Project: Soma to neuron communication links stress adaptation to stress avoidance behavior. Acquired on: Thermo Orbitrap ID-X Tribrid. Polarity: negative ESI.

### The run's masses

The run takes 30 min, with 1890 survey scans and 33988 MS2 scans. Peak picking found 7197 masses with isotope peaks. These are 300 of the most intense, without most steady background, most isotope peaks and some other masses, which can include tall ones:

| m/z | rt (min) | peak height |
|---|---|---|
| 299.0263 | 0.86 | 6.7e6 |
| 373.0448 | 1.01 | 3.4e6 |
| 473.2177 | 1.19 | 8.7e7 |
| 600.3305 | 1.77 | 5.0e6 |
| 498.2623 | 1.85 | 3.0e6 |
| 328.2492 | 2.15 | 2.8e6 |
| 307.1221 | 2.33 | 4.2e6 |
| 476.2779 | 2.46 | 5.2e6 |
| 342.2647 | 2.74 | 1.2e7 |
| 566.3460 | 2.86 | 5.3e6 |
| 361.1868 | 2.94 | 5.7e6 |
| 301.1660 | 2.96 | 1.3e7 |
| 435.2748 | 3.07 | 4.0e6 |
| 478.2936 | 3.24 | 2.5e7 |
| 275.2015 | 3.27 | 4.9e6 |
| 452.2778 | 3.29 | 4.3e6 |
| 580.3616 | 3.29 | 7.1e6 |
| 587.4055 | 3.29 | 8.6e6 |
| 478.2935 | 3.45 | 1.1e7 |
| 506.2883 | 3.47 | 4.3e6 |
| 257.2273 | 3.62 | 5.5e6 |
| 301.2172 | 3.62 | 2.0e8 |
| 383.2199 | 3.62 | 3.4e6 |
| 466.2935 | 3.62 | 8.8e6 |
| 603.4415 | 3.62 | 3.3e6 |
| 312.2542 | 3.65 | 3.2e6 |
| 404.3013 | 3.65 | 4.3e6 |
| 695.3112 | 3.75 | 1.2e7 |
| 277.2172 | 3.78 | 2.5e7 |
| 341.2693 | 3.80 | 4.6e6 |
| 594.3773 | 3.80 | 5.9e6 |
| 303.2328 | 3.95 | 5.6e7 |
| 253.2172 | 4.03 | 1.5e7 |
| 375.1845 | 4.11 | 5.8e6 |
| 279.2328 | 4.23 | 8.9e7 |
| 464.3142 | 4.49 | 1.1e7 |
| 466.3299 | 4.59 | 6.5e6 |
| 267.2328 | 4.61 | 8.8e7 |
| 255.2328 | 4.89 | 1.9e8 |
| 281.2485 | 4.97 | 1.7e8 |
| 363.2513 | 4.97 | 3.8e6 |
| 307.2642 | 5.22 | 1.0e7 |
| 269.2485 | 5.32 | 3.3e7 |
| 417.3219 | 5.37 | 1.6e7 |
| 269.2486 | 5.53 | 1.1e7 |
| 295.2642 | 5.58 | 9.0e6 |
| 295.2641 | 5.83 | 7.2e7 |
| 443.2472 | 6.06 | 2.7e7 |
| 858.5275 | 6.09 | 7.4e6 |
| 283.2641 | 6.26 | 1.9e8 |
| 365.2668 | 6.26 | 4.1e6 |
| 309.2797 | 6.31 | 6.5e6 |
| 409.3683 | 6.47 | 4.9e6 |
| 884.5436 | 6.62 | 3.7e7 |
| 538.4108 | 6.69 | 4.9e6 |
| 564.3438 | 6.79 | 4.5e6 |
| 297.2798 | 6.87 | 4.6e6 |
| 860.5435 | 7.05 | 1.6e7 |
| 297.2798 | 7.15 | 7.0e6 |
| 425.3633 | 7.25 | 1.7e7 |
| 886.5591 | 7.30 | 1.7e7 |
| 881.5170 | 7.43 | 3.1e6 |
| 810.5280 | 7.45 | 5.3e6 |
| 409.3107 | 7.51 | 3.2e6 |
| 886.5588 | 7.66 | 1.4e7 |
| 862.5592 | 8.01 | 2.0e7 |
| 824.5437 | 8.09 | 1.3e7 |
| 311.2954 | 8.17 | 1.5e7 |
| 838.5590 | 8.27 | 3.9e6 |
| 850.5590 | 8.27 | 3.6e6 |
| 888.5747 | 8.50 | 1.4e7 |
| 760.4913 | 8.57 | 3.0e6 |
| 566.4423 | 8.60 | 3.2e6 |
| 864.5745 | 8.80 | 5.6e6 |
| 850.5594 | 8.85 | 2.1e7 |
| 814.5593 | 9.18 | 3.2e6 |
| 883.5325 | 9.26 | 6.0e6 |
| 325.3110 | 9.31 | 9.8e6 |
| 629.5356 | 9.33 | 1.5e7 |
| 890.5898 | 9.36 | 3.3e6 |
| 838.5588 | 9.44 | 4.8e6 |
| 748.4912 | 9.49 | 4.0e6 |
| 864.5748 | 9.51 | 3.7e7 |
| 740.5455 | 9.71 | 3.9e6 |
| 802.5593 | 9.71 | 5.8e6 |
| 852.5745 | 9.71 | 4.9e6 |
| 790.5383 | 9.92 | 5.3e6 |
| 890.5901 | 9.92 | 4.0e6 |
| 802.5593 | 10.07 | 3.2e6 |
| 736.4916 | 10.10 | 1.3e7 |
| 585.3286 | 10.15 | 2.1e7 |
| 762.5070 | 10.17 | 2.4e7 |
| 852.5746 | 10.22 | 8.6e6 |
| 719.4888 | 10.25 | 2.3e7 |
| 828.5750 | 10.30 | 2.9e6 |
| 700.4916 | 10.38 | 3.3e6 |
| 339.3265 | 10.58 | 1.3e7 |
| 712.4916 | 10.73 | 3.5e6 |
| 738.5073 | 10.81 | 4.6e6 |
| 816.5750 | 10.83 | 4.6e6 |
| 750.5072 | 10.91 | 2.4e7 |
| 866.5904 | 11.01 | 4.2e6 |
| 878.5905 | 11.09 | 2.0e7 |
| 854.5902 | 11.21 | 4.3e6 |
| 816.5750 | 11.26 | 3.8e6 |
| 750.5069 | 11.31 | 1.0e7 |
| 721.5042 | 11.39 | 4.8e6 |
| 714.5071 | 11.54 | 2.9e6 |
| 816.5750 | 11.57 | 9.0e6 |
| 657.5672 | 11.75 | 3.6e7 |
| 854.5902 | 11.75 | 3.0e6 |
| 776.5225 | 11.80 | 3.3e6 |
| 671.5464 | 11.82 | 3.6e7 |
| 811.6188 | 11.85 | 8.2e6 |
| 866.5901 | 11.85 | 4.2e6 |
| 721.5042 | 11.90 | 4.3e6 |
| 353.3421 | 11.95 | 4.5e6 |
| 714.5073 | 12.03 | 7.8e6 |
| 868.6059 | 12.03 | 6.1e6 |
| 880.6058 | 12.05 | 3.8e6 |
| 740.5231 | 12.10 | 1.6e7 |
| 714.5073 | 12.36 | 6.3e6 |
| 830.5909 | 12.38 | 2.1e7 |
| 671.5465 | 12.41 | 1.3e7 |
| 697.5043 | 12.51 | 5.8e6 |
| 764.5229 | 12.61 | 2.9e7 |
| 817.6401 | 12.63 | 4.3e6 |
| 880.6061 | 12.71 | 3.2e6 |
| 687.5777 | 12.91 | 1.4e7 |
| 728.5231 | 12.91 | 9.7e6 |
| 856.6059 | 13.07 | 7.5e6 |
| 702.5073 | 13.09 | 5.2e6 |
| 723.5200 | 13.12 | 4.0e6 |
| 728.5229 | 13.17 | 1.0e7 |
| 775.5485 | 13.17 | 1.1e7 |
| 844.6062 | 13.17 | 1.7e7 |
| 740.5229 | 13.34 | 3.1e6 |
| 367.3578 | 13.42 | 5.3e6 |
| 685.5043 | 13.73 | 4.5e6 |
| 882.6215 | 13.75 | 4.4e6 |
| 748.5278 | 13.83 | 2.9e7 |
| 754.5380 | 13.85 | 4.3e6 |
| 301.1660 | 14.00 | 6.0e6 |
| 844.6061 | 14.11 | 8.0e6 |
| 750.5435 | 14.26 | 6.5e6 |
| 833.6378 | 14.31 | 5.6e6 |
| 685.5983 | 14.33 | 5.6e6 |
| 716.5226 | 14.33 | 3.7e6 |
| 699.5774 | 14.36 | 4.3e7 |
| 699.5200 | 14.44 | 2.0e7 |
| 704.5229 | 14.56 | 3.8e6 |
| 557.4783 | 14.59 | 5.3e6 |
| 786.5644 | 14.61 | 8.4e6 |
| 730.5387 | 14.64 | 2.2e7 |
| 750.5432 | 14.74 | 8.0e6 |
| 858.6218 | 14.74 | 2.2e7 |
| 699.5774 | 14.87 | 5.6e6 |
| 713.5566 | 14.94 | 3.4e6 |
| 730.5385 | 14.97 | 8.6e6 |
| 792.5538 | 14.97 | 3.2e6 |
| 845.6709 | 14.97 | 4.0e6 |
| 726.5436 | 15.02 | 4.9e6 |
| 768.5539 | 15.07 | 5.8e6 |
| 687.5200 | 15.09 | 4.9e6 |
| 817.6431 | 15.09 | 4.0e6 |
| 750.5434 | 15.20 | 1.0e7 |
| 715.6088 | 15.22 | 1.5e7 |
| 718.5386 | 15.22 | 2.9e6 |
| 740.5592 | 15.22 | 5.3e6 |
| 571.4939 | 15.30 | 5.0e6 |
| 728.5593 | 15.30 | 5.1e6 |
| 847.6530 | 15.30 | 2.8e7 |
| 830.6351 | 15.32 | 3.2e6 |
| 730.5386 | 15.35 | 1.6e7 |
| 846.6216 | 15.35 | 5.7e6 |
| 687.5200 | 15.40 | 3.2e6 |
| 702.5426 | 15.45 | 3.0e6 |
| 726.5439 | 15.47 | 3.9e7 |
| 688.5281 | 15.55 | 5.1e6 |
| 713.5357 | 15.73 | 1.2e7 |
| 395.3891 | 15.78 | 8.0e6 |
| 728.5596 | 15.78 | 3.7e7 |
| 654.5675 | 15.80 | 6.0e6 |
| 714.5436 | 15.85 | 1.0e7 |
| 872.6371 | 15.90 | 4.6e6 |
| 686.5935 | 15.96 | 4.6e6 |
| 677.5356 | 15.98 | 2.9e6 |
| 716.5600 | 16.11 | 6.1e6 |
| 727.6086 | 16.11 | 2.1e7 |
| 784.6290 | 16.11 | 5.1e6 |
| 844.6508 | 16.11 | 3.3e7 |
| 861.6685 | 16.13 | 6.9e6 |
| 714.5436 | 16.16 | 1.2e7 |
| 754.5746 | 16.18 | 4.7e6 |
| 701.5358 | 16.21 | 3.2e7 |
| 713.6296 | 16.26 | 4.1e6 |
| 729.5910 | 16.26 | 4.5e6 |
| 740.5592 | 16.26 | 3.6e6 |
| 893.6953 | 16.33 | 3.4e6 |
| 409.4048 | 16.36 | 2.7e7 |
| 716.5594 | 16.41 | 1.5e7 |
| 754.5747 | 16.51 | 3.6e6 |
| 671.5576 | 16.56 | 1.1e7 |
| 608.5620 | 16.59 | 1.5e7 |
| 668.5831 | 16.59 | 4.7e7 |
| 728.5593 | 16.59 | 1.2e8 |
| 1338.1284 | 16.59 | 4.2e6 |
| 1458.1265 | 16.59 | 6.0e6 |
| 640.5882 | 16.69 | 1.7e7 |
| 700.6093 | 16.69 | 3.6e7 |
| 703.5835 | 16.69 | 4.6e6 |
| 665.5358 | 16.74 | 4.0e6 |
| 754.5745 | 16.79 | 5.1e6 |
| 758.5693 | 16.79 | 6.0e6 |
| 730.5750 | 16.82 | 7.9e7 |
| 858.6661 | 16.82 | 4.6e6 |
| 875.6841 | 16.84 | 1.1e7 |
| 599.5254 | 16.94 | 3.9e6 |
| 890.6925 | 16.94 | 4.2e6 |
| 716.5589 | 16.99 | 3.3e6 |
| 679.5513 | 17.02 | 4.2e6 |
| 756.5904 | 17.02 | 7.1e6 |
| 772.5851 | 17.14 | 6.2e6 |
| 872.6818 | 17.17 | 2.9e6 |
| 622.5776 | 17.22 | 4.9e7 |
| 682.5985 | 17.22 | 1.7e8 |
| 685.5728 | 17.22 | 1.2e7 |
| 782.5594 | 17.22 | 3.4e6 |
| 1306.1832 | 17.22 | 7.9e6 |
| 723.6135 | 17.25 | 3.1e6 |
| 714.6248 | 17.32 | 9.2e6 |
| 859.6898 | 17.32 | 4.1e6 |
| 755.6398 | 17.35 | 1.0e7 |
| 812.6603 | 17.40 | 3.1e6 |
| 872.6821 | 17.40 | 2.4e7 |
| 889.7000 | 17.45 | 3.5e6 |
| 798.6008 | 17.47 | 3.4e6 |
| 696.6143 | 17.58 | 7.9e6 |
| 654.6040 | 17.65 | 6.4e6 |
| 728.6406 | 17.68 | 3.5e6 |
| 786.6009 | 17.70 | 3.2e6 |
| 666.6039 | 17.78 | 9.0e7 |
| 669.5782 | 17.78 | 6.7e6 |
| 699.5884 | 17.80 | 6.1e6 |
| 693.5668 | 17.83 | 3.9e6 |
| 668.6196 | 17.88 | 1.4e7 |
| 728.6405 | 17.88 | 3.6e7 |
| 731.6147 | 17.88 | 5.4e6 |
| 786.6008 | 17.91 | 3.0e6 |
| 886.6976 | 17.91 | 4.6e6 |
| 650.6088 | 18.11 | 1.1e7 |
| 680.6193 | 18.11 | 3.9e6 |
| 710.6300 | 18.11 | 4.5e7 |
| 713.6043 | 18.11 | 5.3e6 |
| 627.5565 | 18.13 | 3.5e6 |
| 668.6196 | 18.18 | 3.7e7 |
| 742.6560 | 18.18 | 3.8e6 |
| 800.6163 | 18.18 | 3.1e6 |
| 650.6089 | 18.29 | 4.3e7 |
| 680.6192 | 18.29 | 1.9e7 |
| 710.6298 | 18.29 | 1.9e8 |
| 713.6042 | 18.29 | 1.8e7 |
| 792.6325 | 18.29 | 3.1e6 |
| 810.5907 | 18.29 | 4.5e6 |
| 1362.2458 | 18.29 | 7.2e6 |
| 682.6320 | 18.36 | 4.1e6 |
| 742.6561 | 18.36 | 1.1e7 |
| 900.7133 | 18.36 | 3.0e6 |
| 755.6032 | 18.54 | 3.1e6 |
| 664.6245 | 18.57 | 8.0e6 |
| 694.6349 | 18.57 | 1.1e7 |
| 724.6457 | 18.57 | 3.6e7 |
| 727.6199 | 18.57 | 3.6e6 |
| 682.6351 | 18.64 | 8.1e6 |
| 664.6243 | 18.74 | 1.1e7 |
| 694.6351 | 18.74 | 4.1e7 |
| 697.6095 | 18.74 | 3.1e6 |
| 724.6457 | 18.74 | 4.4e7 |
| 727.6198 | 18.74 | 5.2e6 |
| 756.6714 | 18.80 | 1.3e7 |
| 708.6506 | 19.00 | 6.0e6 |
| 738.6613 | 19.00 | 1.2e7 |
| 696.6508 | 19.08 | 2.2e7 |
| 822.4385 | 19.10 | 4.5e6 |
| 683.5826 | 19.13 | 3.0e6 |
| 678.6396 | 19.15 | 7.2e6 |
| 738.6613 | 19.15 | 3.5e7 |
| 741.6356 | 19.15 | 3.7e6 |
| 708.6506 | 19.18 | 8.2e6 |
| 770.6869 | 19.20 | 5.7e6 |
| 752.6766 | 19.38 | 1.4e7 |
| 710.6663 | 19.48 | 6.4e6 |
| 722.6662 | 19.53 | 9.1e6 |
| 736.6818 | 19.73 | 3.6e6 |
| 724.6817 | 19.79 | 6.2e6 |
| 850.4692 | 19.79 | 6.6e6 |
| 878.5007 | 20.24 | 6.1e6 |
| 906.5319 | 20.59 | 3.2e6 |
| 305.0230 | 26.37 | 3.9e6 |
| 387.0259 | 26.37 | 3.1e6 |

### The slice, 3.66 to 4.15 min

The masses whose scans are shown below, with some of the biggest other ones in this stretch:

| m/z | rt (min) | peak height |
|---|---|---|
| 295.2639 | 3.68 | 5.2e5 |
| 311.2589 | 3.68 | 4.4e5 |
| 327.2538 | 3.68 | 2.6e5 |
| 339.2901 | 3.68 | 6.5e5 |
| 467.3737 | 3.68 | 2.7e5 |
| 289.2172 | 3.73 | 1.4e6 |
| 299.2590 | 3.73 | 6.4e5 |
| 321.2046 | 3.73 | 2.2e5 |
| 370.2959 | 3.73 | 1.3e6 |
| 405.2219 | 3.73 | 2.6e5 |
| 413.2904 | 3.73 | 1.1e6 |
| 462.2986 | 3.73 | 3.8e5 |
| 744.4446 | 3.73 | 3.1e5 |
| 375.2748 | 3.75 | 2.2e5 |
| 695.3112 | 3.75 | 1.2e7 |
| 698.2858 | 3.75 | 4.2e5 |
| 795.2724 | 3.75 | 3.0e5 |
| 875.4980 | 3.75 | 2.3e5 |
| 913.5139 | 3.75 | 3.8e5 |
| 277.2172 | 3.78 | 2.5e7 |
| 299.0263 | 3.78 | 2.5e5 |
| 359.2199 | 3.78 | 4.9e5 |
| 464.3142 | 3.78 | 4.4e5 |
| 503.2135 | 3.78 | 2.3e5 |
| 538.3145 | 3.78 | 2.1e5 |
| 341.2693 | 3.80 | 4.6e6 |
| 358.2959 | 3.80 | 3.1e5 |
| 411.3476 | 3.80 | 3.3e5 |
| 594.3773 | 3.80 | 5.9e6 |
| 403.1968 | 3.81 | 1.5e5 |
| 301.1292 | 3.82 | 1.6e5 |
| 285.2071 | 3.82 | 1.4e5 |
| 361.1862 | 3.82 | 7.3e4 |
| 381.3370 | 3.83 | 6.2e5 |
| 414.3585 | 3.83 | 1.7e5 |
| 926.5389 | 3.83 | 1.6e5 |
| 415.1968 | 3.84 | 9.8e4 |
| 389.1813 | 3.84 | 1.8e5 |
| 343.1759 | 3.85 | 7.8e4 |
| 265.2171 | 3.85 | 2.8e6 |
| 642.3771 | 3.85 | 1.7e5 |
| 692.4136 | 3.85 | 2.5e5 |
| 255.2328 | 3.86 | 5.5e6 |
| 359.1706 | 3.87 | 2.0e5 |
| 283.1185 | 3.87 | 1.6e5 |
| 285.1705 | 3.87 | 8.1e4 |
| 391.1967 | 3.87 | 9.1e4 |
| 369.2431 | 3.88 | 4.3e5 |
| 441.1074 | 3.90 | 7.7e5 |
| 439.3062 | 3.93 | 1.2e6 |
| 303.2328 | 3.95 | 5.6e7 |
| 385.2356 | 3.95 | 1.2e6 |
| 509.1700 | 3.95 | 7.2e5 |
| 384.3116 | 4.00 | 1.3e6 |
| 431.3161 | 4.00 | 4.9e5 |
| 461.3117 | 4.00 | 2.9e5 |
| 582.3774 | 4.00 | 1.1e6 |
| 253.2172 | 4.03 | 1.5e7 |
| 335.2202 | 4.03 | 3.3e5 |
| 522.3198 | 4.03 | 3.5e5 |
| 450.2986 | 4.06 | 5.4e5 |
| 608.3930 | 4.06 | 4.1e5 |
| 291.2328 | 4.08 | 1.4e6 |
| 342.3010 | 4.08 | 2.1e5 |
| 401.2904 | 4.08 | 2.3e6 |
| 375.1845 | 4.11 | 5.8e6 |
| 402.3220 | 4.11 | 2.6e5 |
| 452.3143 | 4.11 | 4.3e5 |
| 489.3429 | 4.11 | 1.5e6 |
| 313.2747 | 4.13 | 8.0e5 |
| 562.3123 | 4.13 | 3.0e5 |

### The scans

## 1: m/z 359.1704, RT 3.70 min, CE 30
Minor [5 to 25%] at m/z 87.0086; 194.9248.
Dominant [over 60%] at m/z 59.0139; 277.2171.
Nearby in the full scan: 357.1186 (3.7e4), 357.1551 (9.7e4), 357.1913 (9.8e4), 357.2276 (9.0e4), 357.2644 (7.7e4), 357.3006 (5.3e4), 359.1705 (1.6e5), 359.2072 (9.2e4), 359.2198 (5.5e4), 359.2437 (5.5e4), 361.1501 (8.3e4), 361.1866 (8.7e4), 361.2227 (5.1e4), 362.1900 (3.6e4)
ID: The ion is C17H27O8-. This scan alone may not settle the call. Much of the strong signal is not assigned to this ion. The spectrum may be mixed.

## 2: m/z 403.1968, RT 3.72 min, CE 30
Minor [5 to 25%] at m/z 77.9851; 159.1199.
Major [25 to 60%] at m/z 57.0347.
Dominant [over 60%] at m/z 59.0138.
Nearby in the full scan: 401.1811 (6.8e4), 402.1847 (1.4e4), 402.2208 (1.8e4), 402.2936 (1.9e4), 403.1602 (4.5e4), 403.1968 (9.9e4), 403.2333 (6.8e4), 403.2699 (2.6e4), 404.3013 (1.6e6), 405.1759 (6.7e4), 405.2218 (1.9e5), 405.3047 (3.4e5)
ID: Ion formula probably C19H31O9-. (p = 0.64) The spectrum may be mixed.
Peaks:
57.0347 C3H5O-
59.0138 C2H3O2-

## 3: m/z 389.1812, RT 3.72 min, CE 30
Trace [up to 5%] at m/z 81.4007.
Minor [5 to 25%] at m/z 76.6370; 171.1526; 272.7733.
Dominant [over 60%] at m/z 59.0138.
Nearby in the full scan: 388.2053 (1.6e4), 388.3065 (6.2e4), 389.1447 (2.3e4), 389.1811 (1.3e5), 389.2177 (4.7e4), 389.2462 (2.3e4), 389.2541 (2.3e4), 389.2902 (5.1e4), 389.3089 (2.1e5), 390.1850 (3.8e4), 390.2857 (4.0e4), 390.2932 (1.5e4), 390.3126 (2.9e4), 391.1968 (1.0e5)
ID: Ion formula probably C18H29O9-. (p = 0.90) The spectrum may be mixed.
Peaks:
59.0138 C2H3O2-

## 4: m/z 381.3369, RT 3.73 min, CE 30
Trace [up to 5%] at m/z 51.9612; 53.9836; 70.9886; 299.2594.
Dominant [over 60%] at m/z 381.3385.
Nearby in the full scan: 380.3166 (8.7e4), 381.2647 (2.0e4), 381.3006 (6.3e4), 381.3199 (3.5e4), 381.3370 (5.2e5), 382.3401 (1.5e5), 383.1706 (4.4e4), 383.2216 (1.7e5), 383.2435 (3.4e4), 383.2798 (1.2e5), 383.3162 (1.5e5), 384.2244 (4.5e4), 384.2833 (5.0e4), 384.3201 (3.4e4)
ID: The ion is C24H45O3-.

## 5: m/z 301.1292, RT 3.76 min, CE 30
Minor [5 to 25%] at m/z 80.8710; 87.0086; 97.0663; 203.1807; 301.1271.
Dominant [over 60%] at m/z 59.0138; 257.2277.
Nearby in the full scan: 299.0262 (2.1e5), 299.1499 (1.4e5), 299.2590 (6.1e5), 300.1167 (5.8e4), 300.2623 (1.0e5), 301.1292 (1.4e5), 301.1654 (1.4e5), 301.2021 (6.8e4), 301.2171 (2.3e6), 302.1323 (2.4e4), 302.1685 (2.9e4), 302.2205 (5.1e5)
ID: Ion formula probably C14H21O7-. This scan alone may not settle the call. (p = 0.83) The spectrum may be mixed.
Peaks:
59.0138 C2H3O2-
87.0086 C3H3O3-
97.0663 C6H9O-
301.1271 precursor

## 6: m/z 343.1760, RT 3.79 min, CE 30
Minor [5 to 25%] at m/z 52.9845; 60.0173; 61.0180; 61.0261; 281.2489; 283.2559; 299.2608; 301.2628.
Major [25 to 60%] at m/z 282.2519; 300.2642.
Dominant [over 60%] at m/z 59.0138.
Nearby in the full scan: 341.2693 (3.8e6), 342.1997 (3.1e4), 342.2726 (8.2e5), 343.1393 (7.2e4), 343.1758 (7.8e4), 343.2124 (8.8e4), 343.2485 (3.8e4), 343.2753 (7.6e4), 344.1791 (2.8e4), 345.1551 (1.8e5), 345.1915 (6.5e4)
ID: The ion is C17H27O7-. This scan alone may not settle the call. The spectrum may be mixed.

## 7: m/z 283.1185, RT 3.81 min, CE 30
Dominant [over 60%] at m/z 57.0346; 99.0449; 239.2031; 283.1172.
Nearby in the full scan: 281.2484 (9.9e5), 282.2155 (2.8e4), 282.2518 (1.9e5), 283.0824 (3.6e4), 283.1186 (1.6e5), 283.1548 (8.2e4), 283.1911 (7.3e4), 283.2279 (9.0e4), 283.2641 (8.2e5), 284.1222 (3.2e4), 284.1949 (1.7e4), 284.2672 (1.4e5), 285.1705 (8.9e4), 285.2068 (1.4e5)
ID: The ion is C14H19O6-. This scan alone may not settle the call. (p = 0.93) The spectrum may be mixed.
Peaks:
57.0346 C3H5O-
99.0449 C5H7O2-
283.1172 precursor

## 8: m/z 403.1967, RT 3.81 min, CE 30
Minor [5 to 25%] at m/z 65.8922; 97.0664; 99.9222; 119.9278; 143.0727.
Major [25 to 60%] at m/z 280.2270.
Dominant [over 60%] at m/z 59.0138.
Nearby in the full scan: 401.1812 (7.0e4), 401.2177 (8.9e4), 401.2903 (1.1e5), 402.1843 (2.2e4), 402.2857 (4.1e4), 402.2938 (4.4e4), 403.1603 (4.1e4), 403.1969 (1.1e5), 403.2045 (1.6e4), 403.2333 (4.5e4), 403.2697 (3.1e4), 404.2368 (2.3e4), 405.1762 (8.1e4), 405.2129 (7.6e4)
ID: The ion is C19H31O9-. This scan alone may not settle the call. (p = 0.91) The spectrum may be mixed.
Peaks:
59.0138 C2H3O2-
97.0664 C6H9O-

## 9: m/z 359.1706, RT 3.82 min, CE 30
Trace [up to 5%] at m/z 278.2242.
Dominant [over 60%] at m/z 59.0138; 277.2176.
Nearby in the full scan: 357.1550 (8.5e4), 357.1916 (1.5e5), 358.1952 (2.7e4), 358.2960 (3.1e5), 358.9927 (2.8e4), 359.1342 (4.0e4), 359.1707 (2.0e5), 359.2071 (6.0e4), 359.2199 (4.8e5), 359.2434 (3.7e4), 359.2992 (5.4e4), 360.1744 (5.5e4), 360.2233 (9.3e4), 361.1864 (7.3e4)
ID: The ion is C17H27O8-. This scan alone may not settle the call. Much of the strong signal is not assigned to this ion. The spectrum may be mixed.

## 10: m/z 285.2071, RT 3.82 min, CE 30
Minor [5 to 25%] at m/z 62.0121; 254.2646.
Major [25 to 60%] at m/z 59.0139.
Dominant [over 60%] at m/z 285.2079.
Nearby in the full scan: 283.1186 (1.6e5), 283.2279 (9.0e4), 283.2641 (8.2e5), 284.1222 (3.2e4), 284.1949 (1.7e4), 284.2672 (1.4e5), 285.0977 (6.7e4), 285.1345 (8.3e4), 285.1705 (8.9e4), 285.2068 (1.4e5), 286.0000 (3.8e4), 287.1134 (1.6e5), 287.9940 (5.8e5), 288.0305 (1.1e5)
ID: Ion formula probably C16H29O4-. (p = 0.85) The spectrum may be mixed.
Peaks:
59.0139 C2H3O2-
285.2079 precursor

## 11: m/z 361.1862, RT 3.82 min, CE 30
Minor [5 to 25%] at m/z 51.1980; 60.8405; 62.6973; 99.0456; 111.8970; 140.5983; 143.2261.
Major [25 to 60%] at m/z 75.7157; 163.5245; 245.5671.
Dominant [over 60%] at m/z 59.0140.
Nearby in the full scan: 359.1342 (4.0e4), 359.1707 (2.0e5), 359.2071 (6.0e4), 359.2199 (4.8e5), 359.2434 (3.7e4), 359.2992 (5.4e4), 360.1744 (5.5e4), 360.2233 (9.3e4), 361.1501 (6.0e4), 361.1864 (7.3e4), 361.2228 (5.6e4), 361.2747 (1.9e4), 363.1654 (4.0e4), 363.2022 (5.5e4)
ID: The ion is C17H29O8-. Much of the strong signal is not assigned to this ion. The spectrum may be mixed.

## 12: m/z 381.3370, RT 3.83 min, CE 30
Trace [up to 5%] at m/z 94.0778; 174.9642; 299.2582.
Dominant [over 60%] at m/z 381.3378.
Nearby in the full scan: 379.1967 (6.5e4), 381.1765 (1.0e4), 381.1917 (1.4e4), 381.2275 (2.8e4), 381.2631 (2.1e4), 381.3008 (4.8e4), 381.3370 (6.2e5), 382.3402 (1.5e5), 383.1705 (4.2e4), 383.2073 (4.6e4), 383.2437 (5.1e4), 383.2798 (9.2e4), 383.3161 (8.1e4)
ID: The ion is C24H45O3-. (p = 0.96). Class: Fatty Acyls.
Peaks:
299.2582 C18H35O3- (loss of C6H10)
381.3378 precursor

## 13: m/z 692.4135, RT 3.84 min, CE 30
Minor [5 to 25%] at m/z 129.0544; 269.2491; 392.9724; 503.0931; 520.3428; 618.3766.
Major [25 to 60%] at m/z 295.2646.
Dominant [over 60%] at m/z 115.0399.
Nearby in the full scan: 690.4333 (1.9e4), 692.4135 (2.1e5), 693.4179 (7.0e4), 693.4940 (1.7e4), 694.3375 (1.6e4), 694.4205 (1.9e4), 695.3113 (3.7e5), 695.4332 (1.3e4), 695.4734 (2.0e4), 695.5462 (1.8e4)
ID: A weak lead: PC 24:2;O, C32H60NO9P, [M+CH3COO]-. (p = 0.54).
Peaks:
115.0399 C5H7O3-
269.2491 C17H33O2-
295.2646 C19H35O2-
618.3766 C31H57NO9P- (loss of C3H6O2)

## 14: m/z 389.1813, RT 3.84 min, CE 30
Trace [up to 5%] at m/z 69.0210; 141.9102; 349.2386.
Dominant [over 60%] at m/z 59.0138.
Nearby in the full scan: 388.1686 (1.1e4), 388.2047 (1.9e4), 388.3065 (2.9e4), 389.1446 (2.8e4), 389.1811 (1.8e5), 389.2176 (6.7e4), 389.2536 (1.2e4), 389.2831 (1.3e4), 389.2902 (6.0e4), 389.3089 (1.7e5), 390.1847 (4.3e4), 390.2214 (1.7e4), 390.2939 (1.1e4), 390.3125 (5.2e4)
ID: Ion formula probably C18H29O9-. (p = 0.88) The spectrum may be mixed.
Peaks:
59.0138 C2H3O2-

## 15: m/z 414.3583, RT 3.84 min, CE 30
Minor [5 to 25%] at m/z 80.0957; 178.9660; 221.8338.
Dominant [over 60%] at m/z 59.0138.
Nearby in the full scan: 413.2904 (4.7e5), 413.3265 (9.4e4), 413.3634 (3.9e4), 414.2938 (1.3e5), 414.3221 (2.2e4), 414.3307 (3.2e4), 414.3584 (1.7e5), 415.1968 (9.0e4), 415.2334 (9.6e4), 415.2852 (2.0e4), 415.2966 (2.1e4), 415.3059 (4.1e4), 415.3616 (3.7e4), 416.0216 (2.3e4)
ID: The ion is C24H48NO4-. (p = 0.93).
Peaks:
59.0138 C2H3O2-

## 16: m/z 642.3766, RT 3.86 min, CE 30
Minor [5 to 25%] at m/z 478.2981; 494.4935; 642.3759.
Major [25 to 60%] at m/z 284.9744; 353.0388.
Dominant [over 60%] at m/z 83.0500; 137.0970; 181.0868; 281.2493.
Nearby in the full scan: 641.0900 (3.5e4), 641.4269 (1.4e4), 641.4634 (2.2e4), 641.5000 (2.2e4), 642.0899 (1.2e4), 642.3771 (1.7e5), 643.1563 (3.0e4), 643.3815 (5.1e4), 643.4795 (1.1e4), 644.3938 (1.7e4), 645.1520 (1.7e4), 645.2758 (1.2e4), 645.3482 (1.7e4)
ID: Not annotated.

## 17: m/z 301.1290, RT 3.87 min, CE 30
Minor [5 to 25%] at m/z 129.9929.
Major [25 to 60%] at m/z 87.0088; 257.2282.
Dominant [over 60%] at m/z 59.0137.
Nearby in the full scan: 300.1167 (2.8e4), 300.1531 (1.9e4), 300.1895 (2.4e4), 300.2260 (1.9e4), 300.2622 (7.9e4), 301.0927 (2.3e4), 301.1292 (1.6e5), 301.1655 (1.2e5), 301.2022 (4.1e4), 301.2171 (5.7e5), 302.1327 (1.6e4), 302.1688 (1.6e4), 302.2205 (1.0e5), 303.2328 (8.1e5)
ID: Ion formula probably C14H21O7-. This scan alone may not settle the call. (p = 0.89) The spectrum may be mixed.
Peaks:
59.0137 C2H3O2-
87.0088 C3H3O3-

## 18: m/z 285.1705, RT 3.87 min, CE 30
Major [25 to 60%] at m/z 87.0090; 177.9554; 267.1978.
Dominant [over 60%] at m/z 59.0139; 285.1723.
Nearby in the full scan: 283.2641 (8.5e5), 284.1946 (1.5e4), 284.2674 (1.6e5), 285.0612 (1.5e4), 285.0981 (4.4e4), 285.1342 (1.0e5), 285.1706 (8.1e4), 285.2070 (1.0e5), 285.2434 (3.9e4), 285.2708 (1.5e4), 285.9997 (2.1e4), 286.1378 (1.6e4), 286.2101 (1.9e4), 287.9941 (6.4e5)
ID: Ion formula probably C15H25O5-. (p = 0.62) The spectrum may be mixed.
Peaks:
59.0139 C2H3O2-
87.0090 C3H3O3-
285.1723 precursor

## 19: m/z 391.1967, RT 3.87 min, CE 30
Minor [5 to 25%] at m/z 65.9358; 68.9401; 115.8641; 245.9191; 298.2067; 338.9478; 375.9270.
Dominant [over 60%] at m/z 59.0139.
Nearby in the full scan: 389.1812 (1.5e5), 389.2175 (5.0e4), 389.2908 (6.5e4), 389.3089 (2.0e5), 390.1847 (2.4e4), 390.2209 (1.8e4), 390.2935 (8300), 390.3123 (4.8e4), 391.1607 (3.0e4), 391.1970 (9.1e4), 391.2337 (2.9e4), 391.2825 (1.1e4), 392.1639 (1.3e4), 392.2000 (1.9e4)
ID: The ion is C18H31O9-. This scan alone may not settle the call. Much of the strong signal is not assigned to this ion.

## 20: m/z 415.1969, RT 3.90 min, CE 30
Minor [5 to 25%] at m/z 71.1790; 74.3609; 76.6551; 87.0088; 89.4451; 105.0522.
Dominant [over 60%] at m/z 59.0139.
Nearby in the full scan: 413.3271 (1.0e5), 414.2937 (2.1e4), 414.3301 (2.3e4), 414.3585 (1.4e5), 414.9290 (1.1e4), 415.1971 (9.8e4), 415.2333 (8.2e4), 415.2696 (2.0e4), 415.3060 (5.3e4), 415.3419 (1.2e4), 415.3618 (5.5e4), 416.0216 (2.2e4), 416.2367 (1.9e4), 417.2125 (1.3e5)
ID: The ion is C20H31O9-. This scan alone may not settle the call. (p = 0.96) The spectrum may be mixed.
Peaks:
59.0139 C2H3O2-
87.0088 C3H3O3-

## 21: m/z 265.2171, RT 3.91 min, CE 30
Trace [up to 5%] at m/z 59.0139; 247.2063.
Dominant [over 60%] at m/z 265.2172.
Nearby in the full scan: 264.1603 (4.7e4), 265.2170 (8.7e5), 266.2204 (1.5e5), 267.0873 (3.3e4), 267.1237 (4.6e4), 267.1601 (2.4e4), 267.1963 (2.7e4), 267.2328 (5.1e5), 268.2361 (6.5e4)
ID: C17H29O2-; most likely C17H30O2 as [M-H]-. No structure assigned. (p = 0.82).
Peaks:
59.0139 C2H3O2-
247.2063 C17H27O- (loss of H2O)
265.2172 precursor

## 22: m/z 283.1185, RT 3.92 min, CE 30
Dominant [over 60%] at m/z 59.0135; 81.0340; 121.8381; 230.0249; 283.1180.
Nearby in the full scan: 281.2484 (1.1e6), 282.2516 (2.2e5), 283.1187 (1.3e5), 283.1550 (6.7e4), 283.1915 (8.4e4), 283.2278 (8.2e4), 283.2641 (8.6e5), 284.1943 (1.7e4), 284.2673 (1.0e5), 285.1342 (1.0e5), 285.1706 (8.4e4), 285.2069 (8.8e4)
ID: Ion formula probably C14H19O6-. (p = 0.85) The spectrum may be mixed.
Peaks:
59.0135 C2H3O2-
81.0340 C5H5O-
283.1180 precursor

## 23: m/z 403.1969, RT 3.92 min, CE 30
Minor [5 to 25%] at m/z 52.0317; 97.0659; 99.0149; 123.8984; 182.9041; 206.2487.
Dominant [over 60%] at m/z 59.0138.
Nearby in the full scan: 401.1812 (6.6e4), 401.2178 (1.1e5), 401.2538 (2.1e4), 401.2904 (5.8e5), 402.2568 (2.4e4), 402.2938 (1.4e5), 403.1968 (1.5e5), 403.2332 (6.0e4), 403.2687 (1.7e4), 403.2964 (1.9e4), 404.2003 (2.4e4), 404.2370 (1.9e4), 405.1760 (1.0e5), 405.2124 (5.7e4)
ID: The ion is C19H31O9-. This scan alone may not settle the call. (p = 0.98).
Peaks:
59.0138 C2H3O2-
97.0659 C6H9O-

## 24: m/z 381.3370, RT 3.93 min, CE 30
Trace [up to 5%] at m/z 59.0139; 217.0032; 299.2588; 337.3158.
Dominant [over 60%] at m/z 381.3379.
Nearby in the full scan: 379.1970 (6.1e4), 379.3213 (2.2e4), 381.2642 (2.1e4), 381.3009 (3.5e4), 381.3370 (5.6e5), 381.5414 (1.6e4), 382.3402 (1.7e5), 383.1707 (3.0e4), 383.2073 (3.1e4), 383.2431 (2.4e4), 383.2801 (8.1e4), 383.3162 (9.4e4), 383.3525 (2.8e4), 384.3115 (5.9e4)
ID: C24H45O3-; most likely C24H46O3 as [M-H]-. No structure assigned. (p = 0.79).
Peaks:
59.0139 C2H3O2-
299.2588 C18H35O3- (loss of C6H10)
381.3379 precursor

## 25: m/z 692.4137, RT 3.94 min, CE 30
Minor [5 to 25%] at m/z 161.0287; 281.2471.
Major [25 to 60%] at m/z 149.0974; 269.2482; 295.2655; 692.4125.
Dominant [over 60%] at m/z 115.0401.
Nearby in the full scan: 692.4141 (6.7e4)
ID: Unassigned.

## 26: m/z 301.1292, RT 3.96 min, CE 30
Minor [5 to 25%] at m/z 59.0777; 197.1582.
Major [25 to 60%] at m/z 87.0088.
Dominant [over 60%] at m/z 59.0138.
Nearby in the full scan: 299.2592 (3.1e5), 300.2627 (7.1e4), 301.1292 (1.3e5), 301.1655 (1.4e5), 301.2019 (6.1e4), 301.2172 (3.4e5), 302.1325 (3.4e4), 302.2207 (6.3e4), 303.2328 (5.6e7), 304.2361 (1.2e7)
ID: The ion is C14H21O7-. This scan alone may not settle the call. (p = 0.96) The spectrum may be mixed.
Peaks:
59.0138 C2H3O2-
87.0088 C3H3O3-

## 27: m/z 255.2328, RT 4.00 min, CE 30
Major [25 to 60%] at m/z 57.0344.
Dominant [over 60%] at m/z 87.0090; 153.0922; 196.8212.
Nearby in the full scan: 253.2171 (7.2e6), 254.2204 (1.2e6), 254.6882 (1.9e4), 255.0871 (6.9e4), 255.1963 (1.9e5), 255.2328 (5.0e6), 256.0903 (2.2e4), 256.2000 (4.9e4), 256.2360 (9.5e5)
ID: Ion formula probably C16H31O2-. Possibly formed in the source. Much of the strong signal is not assigned to this ion.

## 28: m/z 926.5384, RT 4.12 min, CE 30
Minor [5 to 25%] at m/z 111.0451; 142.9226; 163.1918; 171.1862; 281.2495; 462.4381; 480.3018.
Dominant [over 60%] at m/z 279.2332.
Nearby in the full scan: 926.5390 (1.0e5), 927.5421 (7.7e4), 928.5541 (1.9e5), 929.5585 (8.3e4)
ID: Unassigned.

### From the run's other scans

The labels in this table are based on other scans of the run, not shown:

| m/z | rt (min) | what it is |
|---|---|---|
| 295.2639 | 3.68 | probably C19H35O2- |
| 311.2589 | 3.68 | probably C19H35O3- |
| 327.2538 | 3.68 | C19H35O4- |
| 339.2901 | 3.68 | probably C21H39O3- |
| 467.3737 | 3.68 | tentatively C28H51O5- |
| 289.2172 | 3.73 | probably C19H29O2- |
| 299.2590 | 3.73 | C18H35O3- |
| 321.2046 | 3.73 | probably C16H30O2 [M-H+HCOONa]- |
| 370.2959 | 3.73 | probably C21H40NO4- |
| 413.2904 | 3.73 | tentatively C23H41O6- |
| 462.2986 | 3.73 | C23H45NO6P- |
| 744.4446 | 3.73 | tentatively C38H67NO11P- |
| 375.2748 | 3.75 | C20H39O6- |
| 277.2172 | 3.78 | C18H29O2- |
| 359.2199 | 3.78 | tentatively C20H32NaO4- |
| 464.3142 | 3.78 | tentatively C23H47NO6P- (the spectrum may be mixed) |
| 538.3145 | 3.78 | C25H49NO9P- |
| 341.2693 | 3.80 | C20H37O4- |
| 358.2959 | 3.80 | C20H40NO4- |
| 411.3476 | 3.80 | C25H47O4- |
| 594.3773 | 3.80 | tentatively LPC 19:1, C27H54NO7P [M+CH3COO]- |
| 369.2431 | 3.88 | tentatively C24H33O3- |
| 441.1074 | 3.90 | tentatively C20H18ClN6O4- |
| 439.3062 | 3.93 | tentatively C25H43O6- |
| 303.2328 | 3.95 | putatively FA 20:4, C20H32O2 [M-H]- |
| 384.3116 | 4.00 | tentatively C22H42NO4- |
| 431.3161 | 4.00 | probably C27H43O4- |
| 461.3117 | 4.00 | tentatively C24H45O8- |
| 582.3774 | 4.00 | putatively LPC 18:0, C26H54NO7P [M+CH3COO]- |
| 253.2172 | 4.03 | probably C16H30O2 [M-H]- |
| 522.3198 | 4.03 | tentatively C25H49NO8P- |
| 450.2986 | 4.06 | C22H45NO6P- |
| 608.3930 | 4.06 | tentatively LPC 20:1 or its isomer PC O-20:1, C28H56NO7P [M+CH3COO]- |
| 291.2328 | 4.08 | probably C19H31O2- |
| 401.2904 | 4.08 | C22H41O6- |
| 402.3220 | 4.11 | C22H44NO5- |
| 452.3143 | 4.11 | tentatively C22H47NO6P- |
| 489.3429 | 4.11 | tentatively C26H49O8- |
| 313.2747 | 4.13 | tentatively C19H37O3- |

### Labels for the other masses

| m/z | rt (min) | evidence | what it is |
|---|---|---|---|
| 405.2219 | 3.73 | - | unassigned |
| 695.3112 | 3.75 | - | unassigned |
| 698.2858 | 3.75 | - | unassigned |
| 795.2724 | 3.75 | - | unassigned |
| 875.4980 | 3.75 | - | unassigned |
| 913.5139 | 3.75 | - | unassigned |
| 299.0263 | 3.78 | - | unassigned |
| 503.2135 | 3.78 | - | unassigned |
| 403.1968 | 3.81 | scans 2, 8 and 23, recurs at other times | tentatively C19H31O9- (the spectrum may be mixed) (perhaps background, or a peak's tail) |
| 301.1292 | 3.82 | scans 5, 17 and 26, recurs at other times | tentatively C14H21O7- (the spectrum may be mixed) (perhaps background, or a peak's tail) |
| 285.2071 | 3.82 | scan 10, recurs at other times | tentatively C16H29O4- (the spectrum may be mixed) (perhaps background, or a peak's tail) |
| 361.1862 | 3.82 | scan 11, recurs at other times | probably C17H29O8- (the spectrum may be mixed) (perhaps background, or a peak's tail) |
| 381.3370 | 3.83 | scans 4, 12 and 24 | probably C24H46O3 [M-H]- |
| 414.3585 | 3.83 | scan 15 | C24H48NO4- |
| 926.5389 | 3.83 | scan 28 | unassigned |
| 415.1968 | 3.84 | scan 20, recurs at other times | probably C20H31O9- (the spectrum may be mixed) (perhaps background, or a peak's tail) |
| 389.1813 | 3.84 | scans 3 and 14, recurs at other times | tentatively C18H29O9- (the spectrum may be mixed) (perhaps background, or a peak's tail) |
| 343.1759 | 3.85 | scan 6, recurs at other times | probably C17H27O7- (the spectrum may be mixed) (perhaps background, or a peak's tail) |
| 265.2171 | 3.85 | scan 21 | probably C17H30O2 [M-H]- |
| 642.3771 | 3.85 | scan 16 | unassigned |
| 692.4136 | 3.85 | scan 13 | tentatively PC 24:2;O, C32H60NO9P [M+CH3COO]- |
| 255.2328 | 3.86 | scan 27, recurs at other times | tentatively C16H31O2- (the spectrum may be mixed) (perhaps background, or a peak's tail) |
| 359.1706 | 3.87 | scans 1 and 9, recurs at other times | probably C17H27O8- (the spectrum may be mixed) (perhaps background, or a peak's tail) |
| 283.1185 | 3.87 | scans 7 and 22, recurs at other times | probably C14H19O6- (the spectrum may be mixed) (perhaps background, or a peak's tail) |
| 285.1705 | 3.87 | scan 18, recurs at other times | tentatively C15H25O5- (the spectrum may be mixed) (perhaps background, or a peak's tail) |
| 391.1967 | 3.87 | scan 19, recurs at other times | probably C18H31O9- (the spectrum may be mixed) (perhaps background, or a peak's tail) |
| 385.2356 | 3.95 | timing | probably [M-H+CH3COONa]- of the molecule that gives 303.2328 (putatively FA 20:4) |
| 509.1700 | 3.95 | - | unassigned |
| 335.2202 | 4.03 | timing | probably [M-H+CH3COONa]- of the molecule that gives 253.2172 (C16H30O2) |
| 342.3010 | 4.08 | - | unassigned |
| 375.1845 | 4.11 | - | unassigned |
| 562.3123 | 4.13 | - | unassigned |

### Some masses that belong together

- At 3.95 min, 2 masses probably come from one molecule, putatively FA 20:4 (C20H32O2): 303.2328 [M-H]- and 385.2356 [M-H+CH3COONa]-.
- At 4.03 min, 2 masses probably come from one molecule, C16H30O2: 253.2172 [M-H]- and 335.2202 [M-H+CH3COONa]-.